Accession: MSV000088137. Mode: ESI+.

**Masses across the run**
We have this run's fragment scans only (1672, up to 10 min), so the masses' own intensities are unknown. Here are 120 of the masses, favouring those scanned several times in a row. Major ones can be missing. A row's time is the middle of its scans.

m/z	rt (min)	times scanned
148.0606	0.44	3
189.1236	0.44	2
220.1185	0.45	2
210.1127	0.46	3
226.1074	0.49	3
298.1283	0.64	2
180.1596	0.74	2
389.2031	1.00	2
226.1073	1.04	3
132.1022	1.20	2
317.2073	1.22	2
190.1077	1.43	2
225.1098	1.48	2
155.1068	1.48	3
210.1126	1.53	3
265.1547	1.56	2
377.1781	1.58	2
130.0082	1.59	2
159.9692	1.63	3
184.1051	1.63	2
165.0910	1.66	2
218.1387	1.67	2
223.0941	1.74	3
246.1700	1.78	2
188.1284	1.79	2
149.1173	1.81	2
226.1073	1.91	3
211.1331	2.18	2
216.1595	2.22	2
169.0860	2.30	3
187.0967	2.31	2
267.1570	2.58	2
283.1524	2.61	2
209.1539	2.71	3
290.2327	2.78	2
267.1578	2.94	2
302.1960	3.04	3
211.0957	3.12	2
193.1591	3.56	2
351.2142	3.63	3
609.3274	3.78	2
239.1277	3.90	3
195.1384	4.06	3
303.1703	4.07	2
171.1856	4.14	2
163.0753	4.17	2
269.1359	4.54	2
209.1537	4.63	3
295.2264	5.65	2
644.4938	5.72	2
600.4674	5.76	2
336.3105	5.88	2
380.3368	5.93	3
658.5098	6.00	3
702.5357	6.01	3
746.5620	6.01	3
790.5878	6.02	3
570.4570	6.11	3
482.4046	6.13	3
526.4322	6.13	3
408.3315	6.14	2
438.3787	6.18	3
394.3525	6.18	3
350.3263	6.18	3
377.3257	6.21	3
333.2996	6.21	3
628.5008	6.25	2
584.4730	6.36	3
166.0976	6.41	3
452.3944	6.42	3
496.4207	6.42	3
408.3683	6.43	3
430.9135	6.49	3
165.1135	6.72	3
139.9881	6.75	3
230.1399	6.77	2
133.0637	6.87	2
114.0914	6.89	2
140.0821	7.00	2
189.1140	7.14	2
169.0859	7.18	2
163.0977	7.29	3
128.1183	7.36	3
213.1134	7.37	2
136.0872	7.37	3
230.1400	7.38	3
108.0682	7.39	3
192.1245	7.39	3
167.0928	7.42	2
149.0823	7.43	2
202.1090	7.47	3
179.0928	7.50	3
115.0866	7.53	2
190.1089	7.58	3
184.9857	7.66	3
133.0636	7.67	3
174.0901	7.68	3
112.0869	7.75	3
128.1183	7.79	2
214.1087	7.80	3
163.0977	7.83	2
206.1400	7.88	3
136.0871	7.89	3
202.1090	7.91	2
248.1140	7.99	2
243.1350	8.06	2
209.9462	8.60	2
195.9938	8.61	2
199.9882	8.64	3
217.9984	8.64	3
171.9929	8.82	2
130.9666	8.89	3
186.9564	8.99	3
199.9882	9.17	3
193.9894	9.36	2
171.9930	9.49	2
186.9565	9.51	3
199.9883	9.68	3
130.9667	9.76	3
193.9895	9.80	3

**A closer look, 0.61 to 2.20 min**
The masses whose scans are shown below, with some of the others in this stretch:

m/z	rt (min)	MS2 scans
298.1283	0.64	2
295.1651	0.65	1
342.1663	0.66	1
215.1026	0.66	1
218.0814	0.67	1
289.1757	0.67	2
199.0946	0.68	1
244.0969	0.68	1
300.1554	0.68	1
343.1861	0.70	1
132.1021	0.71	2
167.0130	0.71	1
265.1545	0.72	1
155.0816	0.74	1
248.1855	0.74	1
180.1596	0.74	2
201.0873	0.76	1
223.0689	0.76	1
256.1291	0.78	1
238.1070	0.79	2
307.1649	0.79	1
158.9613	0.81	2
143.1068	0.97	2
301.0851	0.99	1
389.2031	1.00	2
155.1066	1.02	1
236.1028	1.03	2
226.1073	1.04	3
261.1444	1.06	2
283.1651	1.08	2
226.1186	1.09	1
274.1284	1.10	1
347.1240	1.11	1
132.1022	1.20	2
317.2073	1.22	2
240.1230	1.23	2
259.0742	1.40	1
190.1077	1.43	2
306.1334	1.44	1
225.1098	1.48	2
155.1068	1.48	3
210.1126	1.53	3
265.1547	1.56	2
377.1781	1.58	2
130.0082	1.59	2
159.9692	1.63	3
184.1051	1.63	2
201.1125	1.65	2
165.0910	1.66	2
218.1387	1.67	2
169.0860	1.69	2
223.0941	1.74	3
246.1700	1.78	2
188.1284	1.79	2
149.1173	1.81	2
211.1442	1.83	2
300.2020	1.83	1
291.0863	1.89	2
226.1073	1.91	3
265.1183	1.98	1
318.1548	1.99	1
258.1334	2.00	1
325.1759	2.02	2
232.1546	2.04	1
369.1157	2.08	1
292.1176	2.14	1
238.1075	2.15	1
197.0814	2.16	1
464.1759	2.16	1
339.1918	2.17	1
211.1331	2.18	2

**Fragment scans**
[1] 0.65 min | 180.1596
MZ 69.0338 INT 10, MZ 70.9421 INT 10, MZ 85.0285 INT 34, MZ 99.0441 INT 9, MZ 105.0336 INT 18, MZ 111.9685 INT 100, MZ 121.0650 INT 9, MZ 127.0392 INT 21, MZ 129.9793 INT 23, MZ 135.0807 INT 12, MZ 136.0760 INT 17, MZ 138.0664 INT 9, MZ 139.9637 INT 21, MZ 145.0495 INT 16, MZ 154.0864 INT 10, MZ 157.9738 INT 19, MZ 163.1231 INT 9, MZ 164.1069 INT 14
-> Likely inorganic or metal-containing ion. A better scan would help confirm this.

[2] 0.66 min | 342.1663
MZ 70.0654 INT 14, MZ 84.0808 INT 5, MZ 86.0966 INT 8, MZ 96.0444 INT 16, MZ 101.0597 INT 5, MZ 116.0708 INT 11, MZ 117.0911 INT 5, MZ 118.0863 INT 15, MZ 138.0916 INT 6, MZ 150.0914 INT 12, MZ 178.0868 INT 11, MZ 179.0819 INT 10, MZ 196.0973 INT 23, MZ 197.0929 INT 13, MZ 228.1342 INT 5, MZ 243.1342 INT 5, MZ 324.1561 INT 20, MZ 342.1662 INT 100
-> Formula only (level 4): C15H23N3O6, [M+H]+.
Annotated peaks:
- 70.0654: C4H8N+
- 84.0808: C5H10N+
- 86.0966: C5H12N+
- 96.0444: C5H6NO+
- 101.0597: C5H9O2+
- 116.0708: C5H10NO2+
- 117.0911: C6H13O2+
- 118.0863: C5H12NO2+
- 138.0916: C8H12NO+
- 150.0914: C9H12NO+
- 178.0868: C10H12NO2+
- 179.0819: C9H11N2O2+
- 196.0973: C10H14NO3+
- 197.0929: C9H13N2O3+
- 228.1342: C10H18N3O3+
- 243.1342: C11H19N2O4+
- 324.1561: C15H22N3O5+
- 342.1662: C15H24N3O6+ (precursor)

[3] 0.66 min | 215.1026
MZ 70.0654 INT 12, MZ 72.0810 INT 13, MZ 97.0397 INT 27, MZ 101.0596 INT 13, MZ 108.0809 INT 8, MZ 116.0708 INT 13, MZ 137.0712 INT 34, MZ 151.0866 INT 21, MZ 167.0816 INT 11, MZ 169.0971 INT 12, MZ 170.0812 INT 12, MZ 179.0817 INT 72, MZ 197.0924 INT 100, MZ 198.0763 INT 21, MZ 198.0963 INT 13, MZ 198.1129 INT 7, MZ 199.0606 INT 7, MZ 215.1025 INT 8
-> Ion C9H15N2O4+, likely [M+H]+ of C9H14N2O4; structure open.
Annotated peaks:
- 70.0654: C4H8N+
- 72.0810: C4H10N+
- 97.0397: C4H5N2O+
- 101.0596: C5H9O2+
- 108.0809: C7H10N+
- 116.0708: C5H10NO2+
- 137.0712: C7H9N2O+
- 151.0866: C8H11N2O+
- 167.0816: C8H11N2O2+
- 169.0971: C8H13N2O2+
- 170.0812: C8H12NO3+
- 179.0817: C9H11N2O2+
- 197.0924: C9H13N2O3+
- 198.0763: C9H12NO4+
- 215.1025: C9H15N2O4+ (precursor)
Chance of each structure for C9H14N2O4 [M+H]+:
- O=C(O)CCCC1OCC2NC(=O)NC21 (in silico) (9%)
- O=C1NC(O)C=CN1C1CCC(CO)O1 (4%)
- O=C(O)CCC1(C2CC2)NC(O)NC1=O (3%)
- something else (84%)

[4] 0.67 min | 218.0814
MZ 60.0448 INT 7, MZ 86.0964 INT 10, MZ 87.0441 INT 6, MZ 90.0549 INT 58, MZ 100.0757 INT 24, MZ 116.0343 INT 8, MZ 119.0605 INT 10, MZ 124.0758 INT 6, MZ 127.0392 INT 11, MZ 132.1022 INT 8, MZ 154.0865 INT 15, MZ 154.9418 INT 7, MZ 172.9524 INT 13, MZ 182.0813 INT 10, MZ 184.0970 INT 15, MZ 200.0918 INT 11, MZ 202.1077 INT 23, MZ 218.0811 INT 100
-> By mass alone: 154.0865 C8H12NO2+, 124.0758 C7H10NO+, 60.0448 C2H6NO+.

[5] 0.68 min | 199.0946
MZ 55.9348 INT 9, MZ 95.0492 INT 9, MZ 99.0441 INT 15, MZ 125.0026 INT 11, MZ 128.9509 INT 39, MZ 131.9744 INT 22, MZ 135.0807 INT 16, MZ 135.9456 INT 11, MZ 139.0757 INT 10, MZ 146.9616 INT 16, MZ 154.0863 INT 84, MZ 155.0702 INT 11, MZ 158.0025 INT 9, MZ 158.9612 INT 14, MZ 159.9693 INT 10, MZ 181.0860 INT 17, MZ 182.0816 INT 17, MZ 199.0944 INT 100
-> Best ion formula, uncertain: C8H16NaO4+. Another ion of the same compound would help confirm this. Much of the strong signal is not assigned to this ion.

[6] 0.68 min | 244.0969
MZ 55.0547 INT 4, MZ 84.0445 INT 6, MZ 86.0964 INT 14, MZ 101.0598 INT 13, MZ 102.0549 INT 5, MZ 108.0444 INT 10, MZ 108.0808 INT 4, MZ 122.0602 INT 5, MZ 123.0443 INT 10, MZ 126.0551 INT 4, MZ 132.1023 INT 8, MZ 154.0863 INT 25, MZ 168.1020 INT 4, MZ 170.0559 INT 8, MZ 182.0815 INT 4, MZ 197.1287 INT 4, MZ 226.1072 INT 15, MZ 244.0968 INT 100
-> Ion C14H14NO3+, likely [M+H]+ of C14H13NO3; structure open.

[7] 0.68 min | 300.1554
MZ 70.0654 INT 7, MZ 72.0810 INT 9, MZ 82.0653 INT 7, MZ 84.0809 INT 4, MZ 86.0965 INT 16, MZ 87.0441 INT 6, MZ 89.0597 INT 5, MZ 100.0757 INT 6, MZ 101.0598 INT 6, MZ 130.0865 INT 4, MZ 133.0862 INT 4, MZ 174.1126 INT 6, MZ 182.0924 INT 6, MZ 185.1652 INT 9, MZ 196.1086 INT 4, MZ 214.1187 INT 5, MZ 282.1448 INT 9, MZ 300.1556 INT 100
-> Ion formula C13H22N3O5+; adduct and structure open.
Annotated peaks:
- 70.0654: C4H8N+
- 72.0810: C4H10N+
- 82.0653: C5H8N+
- 84.0809: C5H10N+
- 86.0965: C5H12N+
- 87.0441: C4H7O2+
- 89.0597: C4H9O2+
- 100.0757: C5H10NO+
- 101.0598: C5H9O2+
- 130.0865: C6H12NO2+
- 133.0862: C6H13O3+
- 174.1126: C8H16NO3+
- 182.0924: C8H12N3O2+
- 185.1652: C10H21N2O+
- 196.1086: C9H14N3O2+
- 214.1187: C9H16N3O3+
- 282.1448: C13H20N3O4+
- 300.1556: C13H22N3O5+ (precursor)

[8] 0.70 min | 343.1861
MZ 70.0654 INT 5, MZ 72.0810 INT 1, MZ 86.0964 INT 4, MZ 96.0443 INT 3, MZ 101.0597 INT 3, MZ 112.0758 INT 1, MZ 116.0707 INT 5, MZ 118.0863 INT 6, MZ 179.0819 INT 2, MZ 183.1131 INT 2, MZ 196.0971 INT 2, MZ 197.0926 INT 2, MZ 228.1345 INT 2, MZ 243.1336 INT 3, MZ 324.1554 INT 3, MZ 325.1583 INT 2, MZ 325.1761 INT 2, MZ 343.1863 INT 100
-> Best ion formula, uncertain: C16H27N2O6+.
Annotated peaks:
- 70.0654: C4H8N+
- 72.0810: C4H10N+
- 86.0964: C5H12N+
- 96.0443: C5H6NO+
- 101.0597: C5H9O2+
- 112.0758: C6H10NO+
- 116.0707: C5H10NO2+
- 118.0863: C5H12NO2+
- 179.0819: C9H11N2O2+
- 183.1131: C9H15N2O2+
- 196.0971: C10H14NO3+
- 197.0926: C9H13N2O3+
- 243.1336: C11H19N2O4+
- 325.1761: C16H25N2O5+
- 343.1863: C16H27N2O6+ (precursor)

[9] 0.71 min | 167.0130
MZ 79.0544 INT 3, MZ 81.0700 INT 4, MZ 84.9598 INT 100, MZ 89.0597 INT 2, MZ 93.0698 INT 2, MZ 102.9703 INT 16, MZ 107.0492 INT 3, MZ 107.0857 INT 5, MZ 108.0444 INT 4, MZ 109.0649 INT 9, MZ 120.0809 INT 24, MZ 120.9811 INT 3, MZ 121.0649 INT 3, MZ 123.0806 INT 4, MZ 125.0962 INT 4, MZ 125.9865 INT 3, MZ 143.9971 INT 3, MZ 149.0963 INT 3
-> Likely calcium adduct ion: CaC5H7N2O2+.

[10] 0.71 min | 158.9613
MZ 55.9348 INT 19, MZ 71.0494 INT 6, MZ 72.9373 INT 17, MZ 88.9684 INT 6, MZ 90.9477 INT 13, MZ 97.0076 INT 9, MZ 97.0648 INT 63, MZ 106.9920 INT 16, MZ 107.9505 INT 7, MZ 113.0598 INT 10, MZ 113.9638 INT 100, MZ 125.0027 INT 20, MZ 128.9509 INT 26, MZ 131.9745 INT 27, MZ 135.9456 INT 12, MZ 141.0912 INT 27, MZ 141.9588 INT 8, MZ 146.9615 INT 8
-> Likely salt cluster ion.

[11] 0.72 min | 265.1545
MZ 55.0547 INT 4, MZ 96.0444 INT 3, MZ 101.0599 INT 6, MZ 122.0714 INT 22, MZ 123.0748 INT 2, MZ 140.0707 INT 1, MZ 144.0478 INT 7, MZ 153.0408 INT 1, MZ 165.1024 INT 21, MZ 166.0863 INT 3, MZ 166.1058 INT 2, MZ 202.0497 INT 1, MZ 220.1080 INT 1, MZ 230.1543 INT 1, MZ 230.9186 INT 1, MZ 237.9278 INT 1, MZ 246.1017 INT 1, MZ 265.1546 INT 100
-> Ion formula C14H21N2O3+; adduct and structure open. A better scan would help confirm this.
Annotated peaks:
- 55.0547: C4H7+
- 96.0444: C5H6NO+
- 101.0599: C5H9O2+
- 140.0707: C7H10NO2+
- 165.1024: C9H13N2O+
- 166.0863: C9H12NO2+
- 265.1546: C14H21N2O3+ (precursor)

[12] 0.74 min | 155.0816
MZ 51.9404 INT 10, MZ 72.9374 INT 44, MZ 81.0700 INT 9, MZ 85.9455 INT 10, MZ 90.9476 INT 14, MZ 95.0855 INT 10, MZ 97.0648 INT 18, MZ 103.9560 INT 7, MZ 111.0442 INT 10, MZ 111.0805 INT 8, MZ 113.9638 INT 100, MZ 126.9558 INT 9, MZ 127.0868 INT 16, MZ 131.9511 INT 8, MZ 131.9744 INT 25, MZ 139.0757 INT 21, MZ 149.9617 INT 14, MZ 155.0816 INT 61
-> Ion C7H11N2O2+, likely [M+H]+ of C7H10N2O2; structure open. Much of the strong signal is not assigned to this ion.

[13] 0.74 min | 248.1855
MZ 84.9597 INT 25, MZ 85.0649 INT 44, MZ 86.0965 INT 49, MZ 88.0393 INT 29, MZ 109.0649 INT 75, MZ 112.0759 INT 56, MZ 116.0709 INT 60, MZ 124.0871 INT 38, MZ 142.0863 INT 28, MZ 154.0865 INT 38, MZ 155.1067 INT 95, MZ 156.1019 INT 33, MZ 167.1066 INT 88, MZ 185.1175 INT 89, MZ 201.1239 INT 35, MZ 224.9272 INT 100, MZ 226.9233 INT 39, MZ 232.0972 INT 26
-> Ion formula C12H26NO4+; adduct and structure open. A better scan would help confirm this.
Annotated peaks:
- 85.0649: C5H9O+
- 86.0965: C5H12N+
- 88.0393: C3H6NO2+
- 109.0649: C7H9O+
- 112.0759: C6H10NO+
- 116.0709: C5H10NO2+
- 155.1067: C9H15O2+
- 167.1066: C10H15O2+
- 185.1175: C10H17O3+

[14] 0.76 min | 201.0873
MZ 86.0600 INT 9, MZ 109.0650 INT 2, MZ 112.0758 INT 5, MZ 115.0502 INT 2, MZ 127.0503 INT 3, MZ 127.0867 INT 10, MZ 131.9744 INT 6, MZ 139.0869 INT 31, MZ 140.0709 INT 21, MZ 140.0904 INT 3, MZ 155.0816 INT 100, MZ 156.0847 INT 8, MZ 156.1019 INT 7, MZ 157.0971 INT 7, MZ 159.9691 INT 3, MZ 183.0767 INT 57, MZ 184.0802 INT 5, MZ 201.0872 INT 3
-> Ion C8H13N2O4+, likely [M+H]+ of C8H12N2O4; structure open.
Annotated peaks:
- 86.0600: C4H8NO+
- 112.0758: C6H10NO+
- 127.0867: C6H11N2O+
- 139.0869: C7H11N2O+
- 140.0709: C7H10NO2+
- 155.0816: C7H11N2O2+
- 157.0971: C7H13N2O2+
- 183.0767: C8H11N2O3+
- 201.0872: C8H13N2O4+ (precursor)

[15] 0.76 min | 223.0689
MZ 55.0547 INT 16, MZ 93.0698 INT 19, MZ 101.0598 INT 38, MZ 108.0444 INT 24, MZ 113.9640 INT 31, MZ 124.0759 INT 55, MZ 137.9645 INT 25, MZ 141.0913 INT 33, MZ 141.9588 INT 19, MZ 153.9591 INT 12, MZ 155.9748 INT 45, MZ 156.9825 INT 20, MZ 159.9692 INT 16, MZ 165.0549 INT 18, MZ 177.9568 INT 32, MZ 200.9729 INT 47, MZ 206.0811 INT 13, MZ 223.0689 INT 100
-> Comes out with scan 14, and the two masses fit one molecule, C8H12N2O4, as [M+H]+ there and [M+Na]+ here. The ion is then C8H12N2NaO4+.

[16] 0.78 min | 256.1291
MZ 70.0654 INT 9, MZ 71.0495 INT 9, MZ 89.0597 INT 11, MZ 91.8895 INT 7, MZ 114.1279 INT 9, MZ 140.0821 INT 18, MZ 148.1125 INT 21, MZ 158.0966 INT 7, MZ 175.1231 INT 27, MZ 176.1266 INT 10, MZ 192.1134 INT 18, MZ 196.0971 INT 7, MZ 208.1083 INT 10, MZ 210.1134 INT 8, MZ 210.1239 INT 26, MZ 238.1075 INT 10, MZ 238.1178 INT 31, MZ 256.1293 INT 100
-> Ion C11H18N3O4+, likely [M+H]+ of C11H17N3O4; structure open.
Annotated peaks:
- 70.0654: C4H8N+
- 71.0495: C4H7O+
- 89.0597: C4H9O2+
- 114.1279: C7H16N+
- 140.0821: C6H10N3O+
- 148.1125: C10H14N+
- 192.1134: C10H14N3O+
- 196.0971: C10H14NO3+
- 208.1083: C10H14N3O2+
- 210.1239: C10H16N3O2+
- 238.1178: C11H16N3O3+
- 256.1293: C11H18N3O4+ (precursor)

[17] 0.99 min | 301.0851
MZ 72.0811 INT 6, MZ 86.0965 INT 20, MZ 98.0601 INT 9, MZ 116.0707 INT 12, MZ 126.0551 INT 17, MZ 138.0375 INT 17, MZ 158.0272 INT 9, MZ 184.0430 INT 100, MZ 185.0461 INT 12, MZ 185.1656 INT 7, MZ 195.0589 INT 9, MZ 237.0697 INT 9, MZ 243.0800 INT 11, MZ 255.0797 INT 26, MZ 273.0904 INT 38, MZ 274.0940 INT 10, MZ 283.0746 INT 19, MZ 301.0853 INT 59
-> Ion formula C12H17N2O5S+; adduct and structure open.
Annotated peaks:
- 72.0811: C4H10N+
- 86.0965: C5H12N+
- 98.0601: C5H8NO+
- 116.0707: C5H10NO2+
- 126.0551: C6H8NO2+
- 138.0375: C7H8NS+
- 158.0272: C6H8NO2S+
- 184.0430: C8H10NO2S+
- 195.0589: C9H11N2OS+
- 237.0697: C11H13N2O2S+
- 243.0800: C10H15N2O3S+
- 255.0797: C11H15N2O3S+
- 273.0904: C11H17N2O4S+
- 283.0746: C12H15N2O4S+
- 301.0853: C12H17N2O5S+ (precursor)

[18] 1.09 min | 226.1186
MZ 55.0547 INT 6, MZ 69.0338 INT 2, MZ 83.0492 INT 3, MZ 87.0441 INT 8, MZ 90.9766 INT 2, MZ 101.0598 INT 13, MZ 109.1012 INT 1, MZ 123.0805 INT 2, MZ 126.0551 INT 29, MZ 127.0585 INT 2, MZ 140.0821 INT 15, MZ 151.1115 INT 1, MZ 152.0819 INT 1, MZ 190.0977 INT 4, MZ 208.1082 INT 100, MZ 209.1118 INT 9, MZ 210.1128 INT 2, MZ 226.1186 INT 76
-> Ion C10H16N3O3+, likely [M+H]+ of C10H15N3O3; structure open.
Annotated peaks:
- 55.0547: C4H7+
- 87.0441: C4H7O2+
- 101.0598: C5H9O2+
- 126.0551: C6H8NO2+
- 140.0821: C6H10N3O+
- 190.0977: C10H12N3O+
- 208.1082: C10H14N3O2+
- 226.1186: C10H16N3O3+ (precursor)
Chance of each structure for C10H15N3O3 [M+H]+:
- O=C(O)CCCn1nc2n(c1=O)CCCC2 (7%)
- 4-[(4-methoxy-6-methylpyrimidin-2-yl)amino]butanoic acid, COc1cc(C)nc(NCCCC(=O)O)n1 (7%)
- something else (86%)

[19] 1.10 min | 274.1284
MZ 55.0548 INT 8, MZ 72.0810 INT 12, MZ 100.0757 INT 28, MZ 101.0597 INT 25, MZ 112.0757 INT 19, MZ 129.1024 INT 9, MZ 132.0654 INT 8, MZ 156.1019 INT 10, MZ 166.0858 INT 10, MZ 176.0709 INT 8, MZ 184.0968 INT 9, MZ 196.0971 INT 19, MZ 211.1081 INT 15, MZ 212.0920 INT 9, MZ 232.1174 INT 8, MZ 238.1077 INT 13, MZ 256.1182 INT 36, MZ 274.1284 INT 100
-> Ion formula C12H20NO6+; adduct and structure open.
Annotated peaks:
- 55.0548: C4H7+
- 72.0810: C4H10N+
- 100.0757: C5H10NO+
- 101.0597: C5H9O2+
- 112.0757: C6H10NO+
- 132.0654: C5H10NO3+
- 156.1019: C8H14NO2+
- 166.0858: C9H12NO2+
- 176.0709: C10H10NO2+
- 184.0968: C9H14NO3+
- 196.0971: C10H14NO3+
- 212.0920: C10H14NO4+
- 232.1174: C10H18NO5+
- 238.1077: C12H16NO4+
- 256.1182: C12H18NO5+
- 274.1284: C12H20NO6+ (precursor)

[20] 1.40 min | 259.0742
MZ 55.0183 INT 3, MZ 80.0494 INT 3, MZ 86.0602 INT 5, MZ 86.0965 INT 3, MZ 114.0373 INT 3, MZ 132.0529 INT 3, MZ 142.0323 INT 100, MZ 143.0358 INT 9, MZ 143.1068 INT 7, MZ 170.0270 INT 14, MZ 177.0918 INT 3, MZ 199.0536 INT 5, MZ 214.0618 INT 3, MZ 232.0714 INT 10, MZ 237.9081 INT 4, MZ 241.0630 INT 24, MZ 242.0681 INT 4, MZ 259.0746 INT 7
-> Ion C10H15N2O4S+, likely [M+H]+ of C10H14N2O4S; structure open.
Annotated peaks:
- 86.0602: C4H8NO+
- 142.0323: C6H8NOS+
- 143.1068: C8H15O2+
- 170.0270: C7H8NO2S+
- 199.0536: C8H11N2O2S+
- 259.0746: C10H15N2O4S+ (precursor)

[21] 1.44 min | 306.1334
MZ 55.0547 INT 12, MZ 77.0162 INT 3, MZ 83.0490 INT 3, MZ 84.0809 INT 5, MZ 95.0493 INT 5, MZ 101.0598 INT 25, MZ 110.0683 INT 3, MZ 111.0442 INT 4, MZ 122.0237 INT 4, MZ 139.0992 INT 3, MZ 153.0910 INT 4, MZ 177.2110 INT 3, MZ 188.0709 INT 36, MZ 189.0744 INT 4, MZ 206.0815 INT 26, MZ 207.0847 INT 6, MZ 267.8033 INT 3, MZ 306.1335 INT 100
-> Best ion formula, uncertain: C16H20NO5+.
Annotated peaks:
- 55.0547: C4H7+
- 83.0490: C5H7O+
- 84.0809: C5H10N+
- 95.0493: C6H7O+
- 101.0598: C5H9O2+
- 111.0442: C6H7O2+
- 122.0237: C6H4NO2+
- 153.0910: C9H13O2+
- 188.0709: C11H10NO2+
- 206.0815: C11H12NO3+
- 306.1335: C16H20NO5+ (precursor)

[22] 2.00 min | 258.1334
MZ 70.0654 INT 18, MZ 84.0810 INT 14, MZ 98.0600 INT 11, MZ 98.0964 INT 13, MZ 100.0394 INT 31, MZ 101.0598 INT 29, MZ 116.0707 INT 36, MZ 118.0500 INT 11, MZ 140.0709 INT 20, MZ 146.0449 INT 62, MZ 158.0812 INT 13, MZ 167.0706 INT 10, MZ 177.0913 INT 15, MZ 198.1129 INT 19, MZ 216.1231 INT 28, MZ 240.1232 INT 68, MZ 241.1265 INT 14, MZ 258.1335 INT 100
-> Ion formula C12H20NO5+; adduct and structure open.
Annotated peaks:
- 70.0654: C4H8N+
- 84.0810: C5H10N+
- 98.0600: C5H8NO+
- 98.0964: C6H12N+
- 100.0394: C4H6NO2+
- 101.0598: C5H9O2+
- 116.0707: C5H10NO2+
- 118.0500: C4H8NO3+
- 140.0709: C7H10NO2+
- 146.0449: C5H8NO4+
- 158.0812: C7H12NO3+
- 167.0706: C9H11O3+
- 177.0913: C11H13O2+
- 198.1129: C10H16NO3+
- 216.1231: C10H18NO4+
- 240.1232: C12H18NO4+
- 258.1335: C12H20NO5+ (precursor)

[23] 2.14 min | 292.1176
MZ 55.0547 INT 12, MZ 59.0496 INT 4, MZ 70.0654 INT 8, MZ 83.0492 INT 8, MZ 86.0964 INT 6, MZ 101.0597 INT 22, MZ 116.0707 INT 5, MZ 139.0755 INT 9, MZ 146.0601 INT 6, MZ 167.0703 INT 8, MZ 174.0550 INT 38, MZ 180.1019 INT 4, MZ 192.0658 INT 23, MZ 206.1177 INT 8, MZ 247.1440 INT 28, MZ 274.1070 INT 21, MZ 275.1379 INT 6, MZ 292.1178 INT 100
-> Ion formula C15H18NO5+; adduct and structure open. A better scan would help confirm this.
Annotated peaks:
- 55.0547: C4H7+
- 59.0496: C3H7O+
- 70.0654: C4H8N+
- 83.0492: C5H7O+
- 86.0964: C5H12N+
- 101.0597: C5H9O2+
- 116.0707: C5H10NO2+
- 139.0755: C8H11O2+
- 146.0601: C9H8NO+
- 167.0703: C9H11O3+
- 174.0550: C10H8NO2+
- 180.1019: C10H14NO2+
- 192.0658: C10H10NO3+
- 206.1177: C12H16NO2+
- 274.1070: C15H16NO4+
- 292.1178: C15H18NO5+ (precursor)

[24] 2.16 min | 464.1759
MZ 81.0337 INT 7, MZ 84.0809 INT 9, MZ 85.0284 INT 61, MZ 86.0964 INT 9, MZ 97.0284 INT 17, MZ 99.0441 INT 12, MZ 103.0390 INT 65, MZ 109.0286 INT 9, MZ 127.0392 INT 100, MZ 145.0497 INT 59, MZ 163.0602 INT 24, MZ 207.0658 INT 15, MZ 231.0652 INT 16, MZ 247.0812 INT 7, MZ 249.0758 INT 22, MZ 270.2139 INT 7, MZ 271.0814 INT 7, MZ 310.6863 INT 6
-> Ion formula C19H30NO12+; adduct and structure open.
Annotated peaks:
- 81.0337: C5H5O+
- 85.0284: C4H5O2+
- 97.0284: C5H5O2+
- 99.0441: C5H7O2+
- 103.0390: C4H7O3+
- 109.0286: C6H5O2+
- 127.0392: C6H7O3+
- 145.0497: C6H9O4+
- 163.0602: C6H11O5+
- 207.0658: C11H11O4+
- 231.0652: C13H11O4+
- 247.0812: C10H15O7+
- 249.0758: C13H13O5+
- 271.0814: C12H15O7+

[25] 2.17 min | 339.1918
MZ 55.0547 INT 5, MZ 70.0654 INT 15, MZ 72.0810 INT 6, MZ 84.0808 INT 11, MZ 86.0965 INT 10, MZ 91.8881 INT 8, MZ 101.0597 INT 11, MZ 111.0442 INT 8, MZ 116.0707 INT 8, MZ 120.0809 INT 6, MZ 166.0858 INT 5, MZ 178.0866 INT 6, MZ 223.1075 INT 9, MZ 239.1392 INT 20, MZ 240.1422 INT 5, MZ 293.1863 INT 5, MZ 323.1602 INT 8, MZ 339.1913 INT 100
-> Best ion formula, uncertain: C17H27N2O5+.
Annotated peaks:
- 55.0547: C4H7+
- 70.0654: C4H8N+
- 72.0810: C4H10N+
- 84.0808: C5H10N+
- 86.0965: C5H12N+
- 101.0597: C5H9O2+
- 111.0442: C6H7O2+
- 116.0707: C5H10NO2+
- 120.0809: C8H10N+
- 166.0858: C9H12NO2+
- 178.0866: C10H12NO2+
- 223.1075: C11H15N2O3+
- 239.1392: C12H19N2O3+
- 293.1863: C16H25N2O3+
- 323.1602: C16H23N2O5+
- 339.1913: C17H27N2O5+ (precursor)

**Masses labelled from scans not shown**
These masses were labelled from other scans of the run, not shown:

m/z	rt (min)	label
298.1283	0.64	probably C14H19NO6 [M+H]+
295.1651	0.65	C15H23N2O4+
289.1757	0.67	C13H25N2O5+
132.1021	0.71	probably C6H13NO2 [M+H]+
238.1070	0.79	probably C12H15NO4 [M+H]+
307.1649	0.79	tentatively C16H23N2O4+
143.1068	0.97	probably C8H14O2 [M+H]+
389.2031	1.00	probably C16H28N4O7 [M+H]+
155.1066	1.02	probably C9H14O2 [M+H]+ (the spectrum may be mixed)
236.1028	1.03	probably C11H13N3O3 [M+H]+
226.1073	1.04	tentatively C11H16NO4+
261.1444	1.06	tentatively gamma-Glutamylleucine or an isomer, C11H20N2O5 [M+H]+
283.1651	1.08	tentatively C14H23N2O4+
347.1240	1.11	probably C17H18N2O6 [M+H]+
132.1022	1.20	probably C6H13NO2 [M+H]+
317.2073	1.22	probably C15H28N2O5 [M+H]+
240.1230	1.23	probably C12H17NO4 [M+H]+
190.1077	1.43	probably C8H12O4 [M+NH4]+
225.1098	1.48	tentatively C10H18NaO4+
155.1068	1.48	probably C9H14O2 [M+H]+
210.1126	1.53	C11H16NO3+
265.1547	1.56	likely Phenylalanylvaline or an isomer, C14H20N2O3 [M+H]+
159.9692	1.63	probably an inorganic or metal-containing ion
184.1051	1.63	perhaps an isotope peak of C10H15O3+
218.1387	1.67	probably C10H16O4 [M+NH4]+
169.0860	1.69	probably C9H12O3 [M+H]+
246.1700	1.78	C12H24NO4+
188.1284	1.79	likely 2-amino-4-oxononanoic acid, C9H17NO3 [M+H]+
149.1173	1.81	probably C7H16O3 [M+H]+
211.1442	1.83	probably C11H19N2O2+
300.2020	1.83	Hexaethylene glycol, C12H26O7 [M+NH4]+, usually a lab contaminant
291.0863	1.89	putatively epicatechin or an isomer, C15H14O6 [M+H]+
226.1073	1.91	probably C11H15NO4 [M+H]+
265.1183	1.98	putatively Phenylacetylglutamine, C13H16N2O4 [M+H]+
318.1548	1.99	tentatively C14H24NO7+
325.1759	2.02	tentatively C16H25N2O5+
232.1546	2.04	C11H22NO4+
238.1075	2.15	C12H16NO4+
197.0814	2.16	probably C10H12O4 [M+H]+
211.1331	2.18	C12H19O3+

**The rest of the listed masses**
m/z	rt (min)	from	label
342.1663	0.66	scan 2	probably C15H23N3O6 [M+H]+
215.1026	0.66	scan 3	probably C9H14N2O4 [M+H]+
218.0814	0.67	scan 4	not assigned
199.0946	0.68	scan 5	tentatively C8H16NaO4+ (the spectrum may be mixed)
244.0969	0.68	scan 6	probably C14H13NO3 [M+H]+
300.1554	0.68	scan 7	C13H22N3O5+
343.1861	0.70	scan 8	tentatively C16H27N2O6+
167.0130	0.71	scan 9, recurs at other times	probably a calcium adduct ion (perhaps background, or a peak's tail)
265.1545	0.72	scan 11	probably C14H21N2O3+
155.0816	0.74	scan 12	probably C7H10N2O2 [M+H]+ (the spectrum may be mixed)
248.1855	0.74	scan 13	probably C12H26NO4+
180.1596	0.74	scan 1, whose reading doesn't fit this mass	not assigned
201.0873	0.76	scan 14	probably C8H12N2O4 [M+H]+
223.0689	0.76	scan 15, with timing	probably [M+Na]+ of the molecule that gives 201.0873 (C8H12N2O4)
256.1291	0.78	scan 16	probably C11H17N3O4 [M+H]+
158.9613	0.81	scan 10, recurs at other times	probably a salt cluster ion (perhaps background, or a peak's tail)
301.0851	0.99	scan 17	C12H17N2O5S+
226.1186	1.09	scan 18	probably C10H15N3O3 [M+H]+
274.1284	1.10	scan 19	C12H20NO6+
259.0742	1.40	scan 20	probably C10H14N2O4S [M+H]+
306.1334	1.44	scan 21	tentatively C16H20NO5+
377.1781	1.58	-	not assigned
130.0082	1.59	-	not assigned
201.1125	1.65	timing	probably [M+H]+ of the molecule that gives 218.1387 (C10H16O4)
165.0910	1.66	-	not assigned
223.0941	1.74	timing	probably [M+Na]+ of the molecule that gives 218.1387 (C10H16O4)
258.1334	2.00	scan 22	C12H20NO5+
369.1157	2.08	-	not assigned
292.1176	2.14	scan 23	probably C15H18NO5+
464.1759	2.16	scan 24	C19H30NO12+
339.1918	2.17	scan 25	tentatively C17H27N2O5+

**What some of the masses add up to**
- At 0.76 min, 2 masses probably come from one molecule, C8H12N2O4: 201.0873 [M+H]+ and 223.0689 [M+Na]+.
- At 1.67 min, 3 masses probably come from one molecule, C10H16O4: 218.1387 [M+NH4]+, 201.1125 [M+H]+ and 223.0941 [M+Na]+.